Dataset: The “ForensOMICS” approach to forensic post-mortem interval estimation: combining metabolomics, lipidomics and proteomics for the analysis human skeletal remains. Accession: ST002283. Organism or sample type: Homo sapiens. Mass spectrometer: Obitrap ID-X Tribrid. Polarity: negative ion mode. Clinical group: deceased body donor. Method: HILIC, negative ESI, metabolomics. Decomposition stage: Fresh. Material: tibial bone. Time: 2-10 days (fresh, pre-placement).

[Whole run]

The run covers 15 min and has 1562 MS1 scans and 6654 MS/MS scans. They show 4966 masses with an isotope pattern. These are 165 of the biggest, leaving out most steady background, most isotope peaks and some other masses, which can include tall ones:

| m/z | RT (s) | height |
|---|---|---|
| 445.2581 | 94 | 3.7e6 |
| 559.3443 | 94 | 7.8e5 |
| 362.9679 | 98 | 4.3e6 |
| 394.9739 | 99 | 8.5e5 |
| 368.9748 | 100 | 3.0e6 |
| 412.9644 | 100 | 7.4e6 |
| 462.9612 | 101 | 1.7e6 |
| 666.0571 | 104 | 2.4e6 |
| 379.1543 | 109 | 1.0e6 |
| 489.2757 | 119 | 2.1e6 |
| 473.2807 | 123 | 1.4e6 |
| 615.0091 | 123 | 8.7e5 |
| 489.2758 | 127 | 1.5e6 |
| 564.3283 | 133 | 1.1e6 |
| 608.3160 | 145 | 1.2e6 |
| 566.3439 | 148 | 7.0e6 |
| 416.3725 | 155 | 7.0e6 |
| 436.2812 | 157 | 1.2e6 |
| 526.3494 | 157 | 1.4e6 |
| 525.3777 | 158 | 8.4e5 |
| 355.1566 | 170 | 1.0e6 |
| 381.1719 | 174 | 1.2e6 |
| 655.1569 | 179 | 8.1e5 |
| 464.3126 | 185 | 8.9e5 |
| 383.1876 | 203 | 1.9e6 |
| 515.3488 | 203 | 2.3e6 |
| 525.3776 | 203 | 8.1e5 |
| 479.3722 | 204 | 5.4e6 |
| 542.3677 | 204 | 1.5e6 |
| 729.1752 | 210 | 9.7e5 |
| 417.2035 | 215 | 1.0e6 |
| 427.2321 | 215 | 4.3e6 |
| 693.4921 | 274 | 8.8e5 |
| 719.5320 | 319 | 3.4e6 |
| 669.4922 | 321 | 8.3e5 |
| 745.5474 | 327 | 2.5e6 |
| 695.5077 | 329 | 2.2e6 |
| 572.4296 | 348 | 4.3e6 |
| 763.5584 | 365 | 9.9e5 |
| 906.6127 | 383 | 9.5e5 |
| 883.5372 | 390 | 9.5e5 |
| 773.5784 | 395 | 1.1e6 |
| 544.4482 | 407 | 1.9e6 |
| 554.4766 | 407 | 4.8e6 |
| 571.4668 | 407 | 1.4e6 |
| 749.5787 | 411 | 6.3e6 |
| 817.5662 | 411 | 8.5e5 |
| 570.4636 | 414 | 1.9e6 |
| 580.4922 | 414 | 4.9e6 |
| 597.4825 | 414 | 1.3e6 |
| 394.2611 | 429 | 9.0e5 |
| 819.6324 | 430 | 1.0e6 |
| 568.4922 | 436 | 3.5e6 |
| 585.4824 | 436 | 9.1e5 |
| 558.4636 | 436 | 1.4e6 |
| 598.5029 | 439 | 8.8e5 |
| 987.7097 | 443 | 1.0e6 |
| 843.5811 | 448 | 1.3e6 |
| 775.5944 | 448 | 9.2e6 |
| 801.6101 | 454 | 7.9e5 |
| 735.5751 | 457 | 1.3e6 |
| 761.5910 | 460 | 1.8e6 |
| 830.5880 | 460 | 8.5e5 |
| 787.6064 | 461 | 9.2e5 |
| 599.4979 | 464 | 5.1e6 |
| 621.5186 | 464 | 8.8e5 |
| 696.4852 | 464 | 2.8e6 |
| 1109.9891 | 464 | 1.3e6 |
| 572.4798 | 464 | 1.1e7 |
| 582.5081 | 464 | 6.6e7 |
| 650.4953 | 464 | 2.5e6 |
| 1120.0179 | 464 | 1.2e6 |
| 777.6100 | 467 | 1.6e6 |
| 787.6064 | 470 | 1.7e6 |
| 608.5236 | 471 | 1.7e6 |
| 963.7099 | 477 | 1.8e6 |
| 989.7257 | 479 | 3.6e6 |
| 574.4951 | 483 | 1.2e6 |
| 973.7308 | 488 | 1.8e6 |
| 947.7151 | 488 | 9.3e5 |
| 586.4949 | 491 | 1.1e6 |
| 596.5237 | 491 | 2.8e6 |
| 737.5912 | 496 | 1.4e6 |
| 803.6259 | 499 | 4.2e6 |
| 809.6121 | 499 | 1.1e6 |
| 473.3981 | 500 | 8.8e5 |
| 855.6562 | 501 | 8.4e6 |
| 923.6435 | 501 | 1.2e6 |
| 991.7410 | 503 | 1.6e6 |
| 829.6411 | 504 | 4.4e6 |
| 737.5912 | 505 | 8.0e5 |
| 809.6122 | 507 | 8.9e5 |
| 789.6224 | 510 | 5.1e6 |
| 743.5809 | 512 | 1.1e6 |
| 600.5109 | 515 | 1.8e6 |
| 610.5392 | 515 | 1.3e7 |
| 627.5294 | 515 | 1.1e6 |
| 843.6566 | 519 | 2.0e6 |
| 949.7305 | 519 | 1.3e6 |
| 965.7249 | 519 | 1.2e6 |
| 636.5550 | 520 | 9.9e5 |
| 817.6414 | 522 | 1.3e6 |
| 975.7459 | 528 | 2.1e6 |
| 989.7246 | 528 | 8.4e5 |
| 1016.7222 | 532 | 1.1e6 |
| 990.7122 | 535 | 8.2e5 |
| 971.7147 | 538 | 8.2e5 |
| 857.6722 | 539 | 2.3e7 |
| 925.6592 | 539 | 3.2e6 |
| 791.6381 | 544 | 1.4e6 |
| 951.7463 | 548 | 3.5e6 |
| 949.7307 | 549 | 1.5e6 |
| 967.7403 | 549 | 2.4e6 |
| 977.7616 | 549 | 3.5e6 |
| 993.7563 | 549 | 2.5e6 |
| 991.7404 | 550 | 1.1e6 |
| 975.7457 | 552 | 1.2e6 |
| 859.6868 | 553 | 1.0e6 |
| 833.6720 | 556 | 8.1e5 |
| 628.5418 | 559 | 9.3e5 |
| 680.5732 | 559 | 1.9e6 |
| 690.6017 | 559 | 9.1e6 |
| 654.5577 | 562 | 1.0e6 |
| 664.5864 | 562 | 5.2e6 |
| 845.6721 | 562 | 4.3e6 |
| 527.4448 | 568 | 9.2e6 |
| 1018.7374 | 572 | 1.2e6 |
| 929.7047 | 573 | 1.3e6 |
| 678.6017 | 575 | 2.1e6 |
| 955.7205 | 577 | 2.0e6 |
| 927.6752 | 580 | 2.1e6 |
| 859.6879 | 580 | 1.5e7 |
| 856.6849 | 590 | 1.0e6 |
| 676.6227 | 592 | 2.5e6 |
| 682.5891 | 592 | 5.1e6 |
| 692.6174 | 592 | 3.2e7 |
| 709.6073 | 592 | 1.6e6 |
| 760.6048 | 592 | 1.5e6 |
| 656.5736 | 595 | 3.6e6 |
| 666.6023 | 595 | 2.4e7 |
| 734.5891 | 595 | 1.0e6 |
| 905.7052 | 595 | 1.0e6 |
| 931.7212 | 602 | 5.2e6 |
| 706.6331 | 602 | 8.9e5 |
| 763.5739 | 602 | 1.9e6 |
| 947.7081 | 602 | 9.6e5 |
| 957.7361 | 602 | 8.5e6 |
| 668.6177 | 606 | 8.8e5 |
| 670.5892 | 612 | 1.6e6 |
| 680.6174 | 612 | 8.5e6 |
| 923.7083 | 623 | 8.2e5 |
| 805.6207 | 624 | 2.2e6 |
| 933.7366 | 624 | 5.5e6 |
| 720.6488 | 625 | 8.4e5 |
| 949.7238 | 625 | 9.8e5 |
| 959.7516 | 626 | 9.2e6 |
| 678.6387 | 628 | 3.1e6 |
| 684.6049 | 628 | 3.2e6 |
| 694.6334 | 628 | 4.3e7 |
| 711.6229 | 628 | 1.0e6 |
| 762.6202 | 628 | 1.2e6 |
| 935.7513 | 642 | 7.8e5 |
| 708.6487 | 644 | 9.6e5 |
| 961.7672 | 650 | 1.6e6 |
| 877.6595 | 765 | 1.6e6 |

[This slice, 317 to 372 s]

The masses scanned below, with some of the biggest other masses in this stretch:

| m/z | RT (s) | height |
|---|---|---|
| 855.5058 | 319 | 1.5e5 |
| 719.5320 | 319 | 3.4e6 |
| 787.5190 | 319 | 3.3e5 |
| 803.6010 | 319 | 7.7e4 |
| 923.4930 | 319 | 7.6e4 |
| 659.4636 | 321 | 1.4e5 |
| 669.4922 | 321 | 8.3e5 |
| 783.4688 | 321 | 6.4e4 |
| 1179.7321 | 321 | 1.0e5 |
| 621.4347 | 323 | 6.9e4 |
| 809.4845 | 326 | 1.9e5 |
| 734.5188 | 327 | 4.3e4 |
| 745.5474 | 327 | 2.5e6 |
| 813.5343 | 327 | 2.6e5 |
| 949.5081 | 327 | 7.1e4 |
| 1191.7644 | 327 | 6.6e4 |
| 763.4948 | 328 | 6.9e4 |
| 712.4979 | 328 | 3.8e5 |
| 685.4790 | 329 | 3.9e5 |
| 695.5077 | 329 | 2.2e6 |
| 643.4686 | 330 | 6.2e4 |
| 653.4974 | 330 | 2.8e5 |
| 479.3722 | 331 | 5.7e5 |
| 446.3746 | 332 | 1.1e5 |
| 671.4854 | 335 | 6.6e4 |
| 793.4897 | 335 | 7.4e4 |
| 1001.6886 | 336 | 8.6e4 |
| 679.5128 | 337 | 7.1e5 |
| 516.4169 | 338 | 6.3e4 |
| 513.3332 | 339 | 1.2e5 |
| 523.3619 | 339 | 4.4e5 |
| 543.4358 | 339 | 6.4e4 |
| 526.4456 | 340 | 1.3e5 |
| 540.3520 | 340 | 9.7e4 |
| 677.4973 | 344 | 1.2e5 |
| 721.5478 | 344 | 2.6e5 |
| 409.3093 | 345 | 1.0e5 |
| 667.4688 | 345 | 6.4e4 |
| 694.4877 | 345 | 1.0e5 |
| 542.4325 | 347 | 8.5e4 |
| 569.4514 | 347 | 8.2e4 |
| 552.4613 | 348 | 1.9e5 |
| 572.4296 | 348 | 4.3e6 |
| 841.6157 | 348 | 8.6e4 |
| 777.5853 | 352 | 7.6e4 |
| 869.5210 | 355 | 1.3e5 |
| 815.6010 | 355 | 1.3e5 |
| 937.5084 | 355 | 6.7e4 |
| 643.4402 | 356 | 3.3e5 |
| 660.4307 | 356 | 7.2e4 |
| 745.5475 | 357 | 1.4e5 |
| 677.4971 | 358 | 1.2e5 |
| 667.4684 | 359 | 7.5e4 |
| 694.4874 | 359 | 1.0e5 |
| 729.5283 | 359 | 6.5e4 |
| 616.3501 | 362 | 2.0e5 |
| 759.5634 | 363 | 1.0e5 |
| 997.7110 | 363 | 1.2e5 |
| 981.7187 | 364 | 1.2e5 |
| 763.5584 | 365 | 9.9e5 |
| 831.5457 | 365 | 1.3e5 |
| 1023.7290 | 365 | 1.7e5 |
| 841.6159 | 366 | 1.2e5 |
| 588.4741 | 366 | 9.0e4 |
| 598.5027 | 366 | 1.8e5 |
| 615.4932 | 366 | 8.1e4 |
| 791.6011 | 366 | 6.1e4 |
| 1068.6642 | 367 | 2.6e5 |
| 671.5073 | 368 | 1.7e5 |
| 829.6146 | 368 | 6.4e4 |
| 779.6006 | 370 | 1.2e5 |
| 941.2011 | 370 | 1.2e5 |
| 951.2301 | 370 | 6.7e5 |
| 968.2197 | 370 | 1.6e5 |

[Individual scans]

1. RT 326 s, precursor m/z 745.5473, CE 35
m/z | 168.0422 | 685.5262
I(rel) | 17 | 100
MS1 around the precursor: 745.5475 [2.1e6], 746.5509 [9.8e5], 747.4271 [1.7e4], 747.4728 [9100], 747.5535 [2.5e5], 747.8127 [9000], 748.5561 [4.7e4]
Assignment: Lipid SM 34:2;O2 (C39H77N2O6P, [M+HCOO]-); chains and positions are not fixed.
Peak assignments: 685.5262 C38H74N2O6P- (C2H4O2 lost); 168.0422 C4H11NO4P-

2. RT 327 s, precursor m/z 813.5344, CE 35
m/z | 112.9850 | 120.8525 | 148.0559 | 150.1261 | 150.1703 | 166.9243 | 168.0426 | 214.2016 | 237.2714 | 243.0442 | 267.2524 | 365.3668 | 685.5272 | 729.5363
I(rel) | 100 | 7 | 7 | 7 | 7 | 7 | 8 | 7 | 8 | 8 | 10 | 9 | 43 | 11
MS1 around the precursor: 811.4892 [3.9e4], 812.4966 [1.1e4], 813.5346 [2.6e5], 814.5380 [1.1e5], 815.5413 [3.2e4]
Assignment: Appears at about the same time as scan 1, and the two masses fit one molecule, C39H77N2O6P, as [M+HCOO]- there and [M+HCOO+HCOONa]- here. That would make the ion C41H79N2NaO10P-.
Peak assignments: 150.1261 C8H17NNa-; 112.9850 C2H2NaO4-

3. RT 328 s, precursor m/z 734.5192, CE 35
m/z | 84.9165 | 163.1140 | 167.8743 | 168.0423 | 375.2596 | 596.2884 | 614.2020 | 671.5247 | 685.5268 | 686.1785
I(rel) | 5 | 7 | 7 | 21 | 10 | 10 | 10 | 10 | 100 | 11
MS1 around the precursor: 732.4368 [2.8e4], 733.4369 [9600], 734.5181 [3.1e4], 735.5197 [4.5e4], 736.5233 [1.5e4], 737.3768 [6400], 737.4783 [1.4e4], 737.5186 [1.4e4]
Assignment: No confident formula. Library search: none.

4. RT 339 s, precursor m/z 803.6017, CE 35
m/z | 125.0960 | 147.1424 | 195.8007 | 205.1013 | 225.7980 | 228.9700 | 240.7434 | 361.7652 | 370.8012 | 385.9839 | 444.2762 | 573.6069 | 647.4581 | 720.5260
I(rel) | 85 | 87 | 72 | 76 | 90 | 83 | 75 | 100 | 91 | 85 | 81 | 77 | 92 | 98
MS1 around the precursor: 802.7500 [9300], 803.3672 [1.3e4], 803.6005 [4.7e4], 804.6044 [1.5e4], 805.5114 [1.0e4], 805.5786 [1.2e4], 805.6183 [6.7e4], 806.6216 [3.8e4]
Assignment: Composition C48H83O9-; not identified further. A better scan would help confirm this. Some main peaks are unassigned, so the spectrum may be mixed.

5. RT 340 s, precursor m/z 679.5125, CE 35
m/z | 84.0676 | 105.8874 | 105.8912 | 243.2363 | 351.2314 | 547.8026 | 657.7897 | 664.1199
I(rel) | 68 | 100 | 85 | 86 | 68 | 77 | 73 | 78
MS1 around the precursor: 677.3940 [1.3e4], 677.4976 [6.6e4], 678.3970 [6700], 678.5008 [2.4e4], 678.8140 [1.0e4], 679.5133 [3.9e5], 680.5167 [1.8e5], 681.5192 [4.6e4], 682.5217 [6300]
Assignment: Ion formula probably C40H71O8-. A better scan would help confirm this. Some main peaks are unassigned, so the spectrum may be mixed.

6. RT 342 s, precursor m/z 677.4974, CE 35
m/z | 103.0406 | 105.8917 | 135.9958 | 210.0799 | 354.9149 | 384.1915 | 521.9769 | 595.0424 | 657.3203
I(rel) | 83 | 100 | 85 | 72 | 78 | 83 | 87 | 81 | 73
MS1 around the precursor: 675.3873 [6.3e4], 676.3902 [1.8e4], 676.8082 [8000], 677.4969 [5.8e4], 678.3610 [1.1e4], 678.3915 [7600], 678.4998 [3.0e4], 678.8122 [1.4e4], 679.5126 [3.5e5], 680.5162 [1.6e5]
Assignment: Ion formula probably C40H69O8-. A better scan would help confirm this. Some main peaks are unassigned, so the spectrum may be mixed.

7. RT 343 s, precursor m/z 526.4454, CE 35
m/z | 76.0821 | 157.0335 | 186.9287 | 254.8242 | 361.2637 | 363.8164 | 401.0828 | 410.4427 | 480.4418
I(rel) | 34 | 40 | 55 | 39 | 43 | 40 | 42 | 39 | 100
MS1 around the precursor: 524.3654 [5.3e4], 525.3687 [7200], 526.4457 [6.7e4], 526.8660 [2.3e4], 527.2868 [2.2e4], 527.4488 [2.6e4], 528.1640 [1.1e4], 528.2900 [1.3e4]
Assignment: Ion formula probably C31H60NO5-. Some main peaks are unassigned, so the spectrum may be mixed.

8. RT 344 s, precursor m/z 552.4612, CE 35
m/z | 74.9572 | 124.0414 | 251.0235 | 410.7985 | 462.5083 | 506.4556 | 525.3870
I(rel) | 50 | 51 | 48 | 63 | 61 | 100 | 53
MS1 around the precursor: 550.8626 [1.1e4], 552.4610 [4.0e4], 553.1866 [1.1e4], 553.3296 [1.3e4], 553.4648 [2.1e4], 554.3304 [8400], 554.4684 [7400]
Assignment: Ion formula probably C33H62NO5-. Some main peaks are unassigned, so the spectrum may be mixed.

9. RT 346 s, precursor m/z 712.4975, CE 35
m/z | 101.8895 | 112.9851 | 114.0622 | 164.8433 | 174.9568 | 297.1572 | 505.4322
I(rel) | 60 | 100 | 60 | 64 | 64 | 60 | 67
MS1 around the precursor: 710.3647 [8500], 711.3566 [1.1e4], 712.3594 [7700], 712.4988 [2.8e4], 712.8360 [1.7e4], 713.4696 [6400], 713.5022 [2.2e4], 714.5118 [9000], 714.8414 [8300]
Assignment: Ion formula probably C39H71NO8P-. A better scan would help confirm this. Some main peaks are unassigned, so the spectrum may be mixed.

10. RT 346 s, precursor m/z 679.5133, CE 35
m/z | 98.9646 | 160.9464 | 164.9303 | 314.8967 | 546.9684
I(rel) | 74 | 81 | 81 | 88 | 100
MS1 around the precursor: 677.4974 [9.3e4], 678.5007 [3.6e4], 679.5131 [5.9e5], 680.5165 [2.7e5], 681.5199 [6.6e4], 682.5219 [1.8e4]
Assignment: Reads as inorganic or metal-containing ion.

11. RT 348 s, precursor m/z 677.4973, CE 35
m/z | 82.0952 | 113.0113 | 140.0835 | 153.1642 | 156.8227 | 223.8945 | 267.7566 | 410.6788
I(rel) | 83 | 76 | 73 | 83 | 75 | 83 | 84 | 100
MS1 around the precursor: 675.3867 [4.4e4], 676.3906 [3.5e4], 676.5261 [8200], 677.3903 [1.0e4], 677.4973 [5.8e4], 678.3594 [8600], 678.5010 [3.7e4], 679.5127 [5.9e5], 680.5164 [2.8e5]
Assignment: Ion formula probably C40H69O8-. A better scan would help confirm this. Some main peaks are unassigned, so the spectrum may be mixed.

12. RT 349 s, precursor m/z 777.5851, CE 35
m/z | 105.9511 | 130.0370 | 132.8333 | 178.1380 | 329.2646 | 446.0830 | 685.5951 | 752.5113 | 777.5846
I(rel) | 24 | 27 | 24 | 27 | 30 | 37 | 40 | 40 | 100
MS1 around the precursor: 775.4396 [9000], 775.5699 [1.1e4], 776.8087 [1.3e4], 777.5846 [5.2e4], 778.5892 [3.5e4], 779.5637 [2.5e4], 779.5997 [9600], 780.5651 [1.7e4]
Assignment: Composition C46H81O9-; not identified further. A better scan would help confirm this. Some main peaks are unassigned, so the spectrum may be mixed.

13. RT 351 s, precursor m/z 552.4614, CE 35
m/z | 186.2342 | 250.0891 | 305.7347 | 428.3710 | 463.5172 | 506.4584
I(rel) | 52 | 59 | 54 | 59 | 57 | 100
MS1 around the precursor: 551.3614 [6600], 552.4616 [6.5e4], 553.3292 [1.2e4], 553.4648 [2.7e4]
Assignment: Ion formula probably C33H62NO5-.

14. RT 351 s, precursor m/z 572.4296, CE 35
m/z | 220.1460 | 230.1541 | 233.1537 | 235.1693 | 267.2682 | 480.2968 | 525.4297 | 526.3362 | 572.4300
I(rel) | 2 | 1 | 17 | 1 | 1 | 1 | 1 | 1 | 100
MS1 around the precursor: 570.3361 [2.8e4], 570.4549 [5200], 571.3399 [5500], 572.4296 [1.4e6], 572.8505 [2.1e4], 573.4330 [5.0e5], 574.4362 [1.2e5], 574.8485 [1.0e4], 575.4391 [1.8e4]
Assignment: Ion formula probably C35H58NO5-.
Peak assignments: 572.4300 C35H58NO5- precursor; 267.2682 C18H35O-; 235.1693 C15H23O2-; 233.1537 C15H21O2-; 230.1541 C15H20NO-

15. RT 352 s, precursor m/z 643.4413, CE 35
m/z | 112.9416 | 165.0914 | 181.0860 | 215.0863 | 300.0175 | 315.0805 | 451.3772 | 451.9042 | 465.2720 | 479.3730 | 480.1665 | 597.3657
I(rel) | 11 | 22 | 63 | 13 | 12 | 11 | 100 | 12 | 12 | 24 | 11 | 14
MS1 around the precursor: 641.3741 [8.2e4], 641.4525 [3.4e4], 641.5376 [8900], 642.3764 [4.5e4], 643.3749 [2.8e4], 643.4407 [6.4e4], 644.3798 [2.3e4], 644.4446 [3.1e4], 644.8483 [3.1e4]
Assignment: Ion formula probably C35H63O10-.
Peak assignments: 479.3730 C29H51O5-; 465.2720 C22H41O10-; 451.3772 C28H51O4-; 215.0863 C17H11-; 181.0860 C10H13O3-; 165.0914 C10H13O2-

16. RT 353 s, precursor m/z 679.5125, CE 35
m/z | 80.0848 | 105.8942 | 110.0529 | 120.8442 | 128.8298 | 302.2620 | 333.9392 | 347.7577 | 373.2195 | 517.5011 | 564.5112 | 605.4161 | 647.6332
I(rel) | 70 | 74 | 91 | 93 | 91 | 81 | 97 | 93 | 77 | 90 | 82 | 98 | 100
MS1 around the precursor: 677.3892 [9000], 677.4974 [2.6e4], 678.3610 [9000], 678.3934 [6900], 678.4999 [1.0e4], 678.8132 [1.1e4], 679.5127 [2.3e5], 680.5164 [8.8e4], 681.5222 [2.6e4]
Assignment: Reads as inorganic or metal-containing ion.

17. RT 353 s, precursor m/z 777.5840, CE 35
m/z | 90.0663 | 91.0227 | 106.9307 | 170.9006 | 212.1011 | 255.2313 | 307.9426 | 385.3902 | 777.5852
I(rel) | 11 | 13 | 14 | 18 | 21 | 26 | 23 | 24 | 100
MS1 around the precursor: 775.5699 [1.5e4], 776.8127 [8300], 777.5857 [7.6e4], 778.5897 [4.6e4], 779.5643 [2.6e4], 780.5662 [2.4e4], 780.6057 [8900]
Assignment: Composition C46H81O9-; not identified further. A better scan would help confirm this.

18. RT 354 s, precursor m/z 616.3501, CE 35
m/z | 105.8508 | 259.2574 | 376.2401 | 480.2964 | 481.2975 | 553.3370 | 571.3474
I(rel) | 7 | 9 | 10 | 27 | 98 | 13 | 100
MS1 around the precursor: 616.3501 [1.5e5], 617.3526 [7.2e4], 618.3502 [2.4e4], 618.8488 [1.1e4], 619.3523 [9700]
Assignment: Ranked ion formulas (unconfirmed): C34H50NO9- 0.26; C27H55NO12P- 0.11. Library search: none.

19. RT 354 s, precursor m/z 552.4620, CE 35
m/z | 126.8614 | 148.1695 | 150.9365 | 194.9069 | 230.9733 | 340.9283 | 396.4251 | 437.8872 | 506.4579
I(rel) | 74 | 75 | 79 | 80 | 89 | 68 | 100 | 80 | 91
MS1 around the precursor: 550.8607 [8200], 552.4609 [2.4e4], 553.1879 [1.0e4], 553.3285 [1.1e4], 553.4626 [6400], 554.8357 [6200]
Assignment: Ion formula probably C33H62NO5-. Some main peaks are unassigned, so the spectrum may be mixed.

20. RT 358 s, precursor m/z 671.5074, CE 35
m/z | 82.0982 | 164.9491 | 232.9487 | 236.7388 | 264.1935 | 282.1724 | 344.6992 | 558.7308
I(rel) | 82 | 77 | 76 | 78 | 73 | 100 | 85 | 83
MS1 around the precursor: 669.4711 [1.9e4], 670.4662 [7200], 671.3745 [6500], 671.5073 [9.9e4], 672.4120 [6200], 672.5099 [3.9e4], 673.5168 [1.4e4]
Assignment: Reads as inorganic or metal-containing ion.

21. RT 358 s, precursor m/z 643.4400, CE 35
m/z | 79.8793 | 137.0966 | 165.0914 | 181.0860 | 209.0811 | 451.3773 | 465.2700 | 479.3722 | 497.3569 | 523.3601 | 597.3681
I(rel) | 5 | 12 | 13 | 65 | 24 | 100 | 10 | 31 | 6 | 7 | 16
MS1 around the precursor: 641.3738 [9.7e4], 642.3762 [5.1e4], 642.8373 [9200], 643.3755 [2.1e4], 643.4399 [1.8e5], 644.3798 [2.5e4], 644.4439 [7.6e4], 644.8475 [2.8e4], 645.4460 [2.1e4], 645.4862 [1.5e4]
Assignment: Ion formula probably C35H63O10-.
Peak assignments: 523.3601 C30H51O7-; 497.3569 C32H49O4-; 479.3722 C29H51O5-; 465.2700 C22H41O10-; 451.3773 C28H51O4-; 209.0811 C11H13O4-; 181.0860 C10H13O3-; 165.0914 C10H13O2-; 137.0966 C9H13O-

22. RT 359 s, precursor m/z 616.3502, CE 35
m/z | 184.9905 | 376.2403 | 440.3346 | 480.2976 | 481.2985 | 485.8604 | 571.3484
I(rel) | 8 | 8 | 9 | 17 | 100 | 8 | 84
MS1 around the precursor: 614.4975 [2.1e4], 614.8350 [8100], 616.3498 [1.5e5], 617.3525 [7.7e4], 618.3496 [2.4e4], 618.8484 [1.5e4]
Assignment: Ranked ion formulas (unconfirmed): C31H54NO9S- 0.28. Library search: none.

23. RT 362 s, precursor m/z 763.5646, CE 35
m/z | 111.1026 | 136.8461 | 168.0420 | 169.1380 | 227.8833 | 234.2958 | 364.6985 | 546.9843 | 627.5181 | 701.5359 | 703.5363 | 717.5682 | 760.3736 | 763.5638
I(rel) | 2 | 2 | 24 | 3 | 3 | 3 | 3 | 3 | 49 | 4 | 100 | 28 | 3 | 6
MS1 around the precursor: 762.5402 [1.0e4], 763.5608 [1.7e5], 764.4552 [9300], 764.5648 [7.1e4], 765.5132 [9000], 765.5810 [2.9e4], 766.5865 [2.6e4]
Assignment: Probably SM 34:1;O3, C39H79N2O7P, as [M+HCOO]-. A better scan would help confirm this.
Peak assignments: 763.5638 C40H80N2O9P- precursor; 703.5363 C38H76N2O7P- (C2H4O2 lost); 168.0420 C4H11NO4P-

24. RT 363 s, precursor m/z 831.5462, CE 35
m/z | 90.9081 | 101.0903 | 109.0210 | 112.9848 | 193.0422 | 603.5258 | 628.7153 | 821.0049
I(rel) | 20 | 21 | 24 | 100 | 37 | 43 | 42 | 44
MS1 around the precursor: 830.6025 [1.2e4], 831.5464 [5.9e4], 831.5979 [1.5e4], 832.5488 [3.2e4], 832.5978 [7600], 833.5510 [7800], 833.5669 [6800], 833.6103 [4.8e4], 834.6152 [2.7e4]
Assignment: Appears at about the same time as scan 23, and the two masses fit one molecule, C39H79N2O7P, as [M+HCOO]- there and [M+HCOO+HCOONa]- here. So this ion is probably C41H81N2NaO11P-.
Peak assignments: 112.9848 C2H2NaO4-

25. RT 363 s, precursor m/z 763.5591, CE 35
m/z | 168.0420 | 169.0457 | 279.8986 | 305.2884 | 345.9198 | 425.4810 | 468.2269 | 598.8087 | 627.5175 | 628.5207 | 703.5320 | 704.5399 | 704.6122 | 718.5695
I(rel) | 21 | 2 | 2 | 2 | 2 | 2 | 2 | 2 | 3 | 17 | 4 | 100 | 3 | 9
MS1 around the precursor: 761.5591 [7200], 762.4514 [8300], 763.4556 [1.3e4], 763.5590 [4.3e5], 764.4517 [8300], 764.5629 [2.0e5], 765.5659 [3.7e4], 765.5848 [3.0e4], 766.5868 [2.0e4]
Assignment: Probably SM 34:1;O3, C39H79N2O7P, as [M+HCOO]-.
Peak assignments: 703.5320 C38H76N2O7P- (C2H4O2 lost); 168.0420 C4H11NO4P-

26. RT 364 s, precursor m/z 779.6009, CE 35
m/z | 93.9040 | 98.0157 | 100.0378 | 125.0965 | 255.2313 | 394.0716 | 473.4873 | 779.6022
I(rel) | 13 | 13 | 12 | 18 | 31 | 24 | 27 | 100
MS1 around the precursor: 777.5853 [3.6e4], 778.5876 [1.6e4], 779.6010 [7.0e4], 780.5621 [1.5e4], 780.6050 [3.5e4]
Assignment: Composition C46H83O9-; not identified further. A better scan would help confirm this.

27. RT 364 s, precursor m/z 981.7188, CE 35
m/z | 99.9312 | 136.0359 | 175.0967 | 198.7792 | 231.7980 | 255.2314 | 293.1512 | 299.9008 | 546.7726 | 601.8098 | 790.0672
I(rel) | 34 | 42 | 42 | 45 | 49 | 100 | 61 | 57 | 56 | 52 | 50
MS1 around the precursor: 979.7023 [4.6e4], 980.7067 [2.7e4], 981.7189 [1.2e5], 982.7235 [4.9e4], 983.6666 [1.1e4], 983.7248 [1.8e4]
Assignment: Ion formula probably C63H97O8-.

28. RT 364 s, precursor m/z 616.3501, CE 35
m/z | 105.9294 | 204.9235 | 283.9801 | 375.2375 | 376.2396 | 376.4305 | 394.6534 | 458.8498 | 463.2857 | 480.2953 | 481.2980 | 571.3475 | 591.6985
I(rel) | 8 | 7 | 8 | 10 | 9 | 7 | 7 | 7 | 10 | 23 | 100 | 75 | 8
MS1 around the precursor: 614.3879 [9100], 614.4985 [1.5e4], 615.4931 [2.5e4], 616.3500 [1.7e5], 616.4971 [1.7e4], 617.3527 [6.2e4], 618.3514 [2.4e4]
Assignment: Ranked ion formulas (unconfirmed): C34H50NO9- 0.17; C31H54NO9S- 0.10. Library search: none.

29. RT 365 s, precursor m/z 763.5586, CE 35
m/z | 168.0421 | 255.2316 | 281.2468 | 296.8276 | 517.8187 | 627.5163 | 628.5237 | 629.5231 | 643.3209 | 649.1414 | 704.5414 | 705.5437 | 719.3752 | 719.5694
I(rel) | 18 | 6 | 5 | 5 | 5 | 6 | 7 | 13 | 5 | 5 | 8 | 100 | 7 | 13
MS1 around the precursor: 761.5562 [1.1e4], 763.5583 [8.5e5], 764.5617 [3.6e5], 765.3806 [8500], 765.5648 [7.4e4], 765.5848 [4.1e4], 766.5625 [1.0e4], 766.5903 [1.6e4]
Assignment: Tentatively the lipid SM 34:1;O3 (C39H79N2O7P, [M+HCOO]-).
Peak assignments: 719.5694 C39H80N2O7P- (CO2 lost); 705.5437 C39H78O8P- (CH2N2O lost); 281.2468 C18H33O2-; 255.2316 C16H31O2-; 168.0421 C4H11NO4P-

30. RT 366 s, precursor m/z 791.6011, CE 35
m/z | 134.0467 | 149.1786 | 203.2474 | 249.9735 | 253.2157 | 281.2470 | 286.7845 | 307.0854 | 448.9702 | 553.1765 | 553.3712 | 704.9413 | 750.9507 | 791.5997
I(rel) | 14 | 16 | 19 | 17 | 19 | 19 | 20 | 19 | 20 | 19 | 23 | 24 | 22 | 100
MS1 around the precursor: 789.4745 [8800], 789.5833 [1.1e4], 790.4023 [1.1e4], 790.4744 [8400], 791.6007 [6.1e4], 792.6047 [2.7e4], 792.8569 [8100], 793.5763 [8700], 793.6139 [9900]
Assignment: Ion formula probably C47H83O9-. A better scan would help confirm this.

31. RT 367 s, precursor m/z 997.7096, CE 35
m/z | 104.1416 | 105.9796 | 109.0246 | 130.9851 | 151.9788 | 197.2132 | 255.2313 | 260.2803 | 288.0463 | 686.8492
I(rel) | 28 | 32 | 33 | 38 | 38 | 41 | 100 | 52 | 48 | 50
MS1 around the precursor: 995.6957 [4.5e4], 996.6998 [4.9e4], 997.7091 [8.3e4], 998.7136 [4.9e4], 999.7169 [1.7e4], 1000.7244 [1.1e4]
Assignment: Tentatively the lipid PI O-47:4 (C56H103O12P, [M-H]-). Some main peaks are unassigned, so the spectrum may be mixed.

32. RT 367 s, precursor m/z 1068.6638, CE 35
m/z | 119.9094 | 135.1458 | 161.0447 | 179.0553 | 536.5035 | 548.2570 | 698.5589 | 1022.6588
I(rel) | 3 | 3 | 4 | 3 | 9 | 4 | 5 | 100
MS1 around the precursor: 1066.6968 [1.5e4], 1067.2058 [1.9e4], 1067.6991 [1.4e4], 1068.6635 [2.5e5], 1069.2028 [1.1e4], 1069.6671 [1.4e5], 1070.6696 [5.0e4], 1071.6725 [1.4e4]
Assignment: Composition C53H98NO20-; not identified further.
Peak assignments: 1022.6588 C52H96NO18- (CH2O2 lost); 698.5589 C40H76NO8-; 161.0447 C6H9O5-

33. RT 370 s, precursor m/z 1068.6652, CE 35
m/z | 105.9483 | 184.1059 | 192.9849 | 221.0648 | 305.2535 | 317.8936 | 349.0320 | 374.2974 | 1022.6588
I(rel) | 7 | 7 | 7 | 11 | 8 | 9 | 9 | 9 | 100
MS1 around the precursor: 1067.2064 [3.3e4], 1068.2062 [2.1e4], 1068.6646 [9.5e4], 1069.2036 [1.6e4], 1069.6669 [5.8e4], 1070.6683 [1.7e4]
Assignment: Ion formula probably C53H98NO20-. A better scan would help confirm this.
Peak assignments: 1022.6588 C52H96NO18- (CH2O2 lost); 221.0648 C8H13O7-

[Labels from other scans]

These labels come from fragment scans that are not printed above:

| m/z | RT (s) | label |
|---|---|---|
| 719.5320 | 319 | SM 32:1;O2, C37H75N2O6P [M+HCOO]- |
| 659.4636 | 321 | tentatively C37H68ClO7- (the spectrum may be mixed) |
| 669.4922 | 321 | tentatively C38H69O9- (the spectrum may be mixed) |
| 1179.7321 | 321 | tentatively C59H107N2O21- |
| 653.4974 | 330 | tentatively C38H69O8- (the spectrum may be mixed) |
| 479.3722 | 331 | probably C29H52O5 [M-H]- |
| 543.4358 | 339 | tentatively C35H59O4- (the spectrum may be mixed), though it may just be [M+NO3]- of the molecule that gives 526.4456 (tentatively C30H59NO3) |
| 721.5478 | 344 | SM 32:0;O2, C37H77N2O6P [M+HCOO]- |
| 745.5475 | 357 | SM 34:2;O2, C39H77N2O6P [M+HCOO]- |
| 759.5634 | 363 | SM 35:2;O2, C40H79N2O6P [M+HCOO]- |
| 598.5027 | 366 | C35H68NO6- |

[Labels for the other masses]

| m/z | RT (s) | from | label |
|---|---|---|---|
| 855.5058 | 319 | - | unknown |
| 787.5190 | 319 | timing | probably [M+HCOO+HCOONa]- of the molecule that gives 719.5320 (SM 32:1;O2) |
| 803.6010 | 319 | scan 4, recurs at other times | probably C48H83O9- (the spectrum may be mixed) (perhaps background, or a peak's tail) |
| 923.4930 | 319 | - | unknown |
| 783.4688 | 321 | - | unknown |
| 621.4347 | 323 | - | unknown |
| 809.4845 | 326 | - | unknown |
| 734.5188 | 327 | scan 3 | unknown |
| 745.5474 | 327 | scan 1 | SM 34:2;O2, C39H77N2O6P [M+HCOO]- |
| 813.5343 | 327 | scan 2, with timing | probably [M+HCOO+HCOONa]- of the molecule that gives 745.5474 (SM 34:2;O2) |
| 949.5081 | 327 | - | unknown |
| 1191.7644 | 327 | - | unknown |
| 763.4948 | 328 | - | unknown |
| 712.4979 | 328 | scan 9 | tentatively C39H71NO8P- (the spectrum may be mixed) |
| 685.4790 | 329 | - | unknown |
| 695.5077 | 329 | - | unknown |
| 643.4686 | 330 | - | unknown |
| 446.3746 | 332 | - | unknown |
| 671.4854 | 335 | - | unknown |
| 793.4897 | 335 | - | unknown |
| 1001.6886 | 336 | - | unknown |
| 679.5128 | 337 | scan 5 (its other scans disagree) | tentatively C40H71O8- (the spectrum may be mixed) |
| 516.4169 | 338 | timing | probably [M+Cl]- of the molecule that gives 526.4456 (tentatively C30H59NO3) |
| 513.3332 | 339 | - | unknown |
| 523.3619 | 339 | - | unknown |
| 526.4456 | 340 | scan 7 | tentatively C31H60NO5- (the spectrum may be mixed), which with 516.4169 fits [M+HCOO]- of C30H59NO3 |
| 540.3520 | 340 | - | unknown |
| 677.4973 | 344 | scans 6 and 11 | tentatively C40H69O8- (the spectrum may be mixed), which with 667.4688 and 694.4877 fits [M+HCOO]- of C39H68O6 |
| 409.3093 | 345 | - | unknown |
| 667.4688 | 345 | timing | probably [M+Cl]- of the molecule that gives 677.4973 (tentatively C39H68O6) |
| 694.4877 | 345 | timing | probably [M+NO3]- of the molecule that gives 677.4973 (tentatively C39H68O6) |
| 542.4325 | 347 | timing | probably [M+Cl]- of the molecule that gives 552.4613 (tentatively C32H61NO3) |
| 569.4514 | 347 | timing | probably [M+NO3]- of the molecule that gives 552.4613 (tentatively C32H61NO3) |
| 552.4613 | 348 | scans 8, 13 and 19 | tentatively C33H62NO5- (the spectrum may be mixed), which with 542.4325 and 569.4514 fits [M+HCOO]- of C32H61NO3 |
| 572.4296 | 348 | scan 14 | tentatively C35H58NO5- |
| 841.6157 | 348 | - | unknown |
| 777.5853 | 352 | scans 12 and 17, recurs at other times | probably C46H81O9- (the spectrum may be mixed) (perhaps background, or a peak's tail) |
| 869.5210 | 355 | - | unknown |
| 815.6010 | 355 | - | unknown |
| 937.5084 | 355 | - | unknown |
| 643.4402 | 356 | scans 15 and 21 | tentatively C35H63O10- |
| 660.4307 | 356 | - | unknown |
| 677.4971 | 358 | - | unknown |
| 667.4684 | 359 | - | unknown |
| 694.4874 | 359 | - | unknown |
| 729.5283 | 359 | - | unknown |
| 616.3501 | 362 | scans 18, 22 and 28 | unknown |
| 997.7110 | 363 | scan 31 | tentatively PI O-47:4, C56H103O12P [M-H]- (the spectrum may be mixed) |
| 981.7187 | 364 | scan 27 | tentatively C63H97O8- |
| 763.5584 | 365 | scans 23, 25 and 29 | likely SM 34:1;O3, C39H79N2O7P [M+HCOO]- |
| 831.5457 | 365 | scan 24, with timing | probably [M+HCOO+HCOONa]- of the molecule that gives 763.5584 (likely SM 34:1;O3) |
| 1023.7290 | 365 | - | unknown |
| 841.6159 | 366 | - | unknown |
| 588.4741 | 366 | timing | probably [M+Cl]- of the molecule that gives 598.5027 (C34H67NO4) |
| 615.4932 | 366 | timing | probably [M+NO3]- of the molecule that gives 598.5027 (C34H67NO4) |
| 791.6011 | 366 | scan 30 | tentatively C47H83O9- |
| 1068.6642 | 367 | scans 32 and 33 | C53H98NO20- |
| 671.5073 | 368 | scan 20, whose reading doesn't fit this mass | unknown |
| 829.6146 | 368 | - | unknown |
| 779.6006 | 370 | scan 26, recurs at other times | probably C46H83O9- (perhaps background, or a peak's tail) |
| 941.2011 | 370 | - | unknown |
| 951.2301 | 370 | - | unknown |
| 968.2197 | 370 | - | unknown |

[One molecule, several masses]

- At 319 s, 2 masses probably come from one molecule, SM 32:1;O2 (C37H75N2O6P): 719.5320 [M+HCOO]- and 787.5190 [M+HCOO+HCOONa]-.
- At 327 s, 2 masses probably come from one molecule, SM 34:2;O2 (C39H77N2O6P): 745.5474 [M+HCOO]- and 813.5343 [M+HCOO+HCOONa]-.
- At 340 s, 2 masses probably come from one molecule, C30H59NO3: 526.4456 [M+HCOO]- and 516.4169 [M+Cl]-.
- At 344 s, 3 masses probably come from one molecule, C39H68O6: 677.4973 [M+HCOO]-, 667.4688 [M+Cl]- and 694.4877 [M+NO3]-.
- At 348 s, 3 masses probably come from one molecule, C32H61NO3: 552.4613 [M+HCOO]-, 542.4325 [M+Cl]- and 569.4514 [M+NO3]-.
- At 365 s, 2 masses probably come from one molecule, likely SM 34:1;O3 (C39H79N2O7P): 763.5584 [M+HCOO]- and 831.5457 [M+HCOO+HCOONa]-.
- At 366 s, 3 masses probably come from one molecule, C34H67NO4: 598.5027 [M+HCOO]-, 588.4741 [M+Cl]- and 615.4932 [M+NO3]-.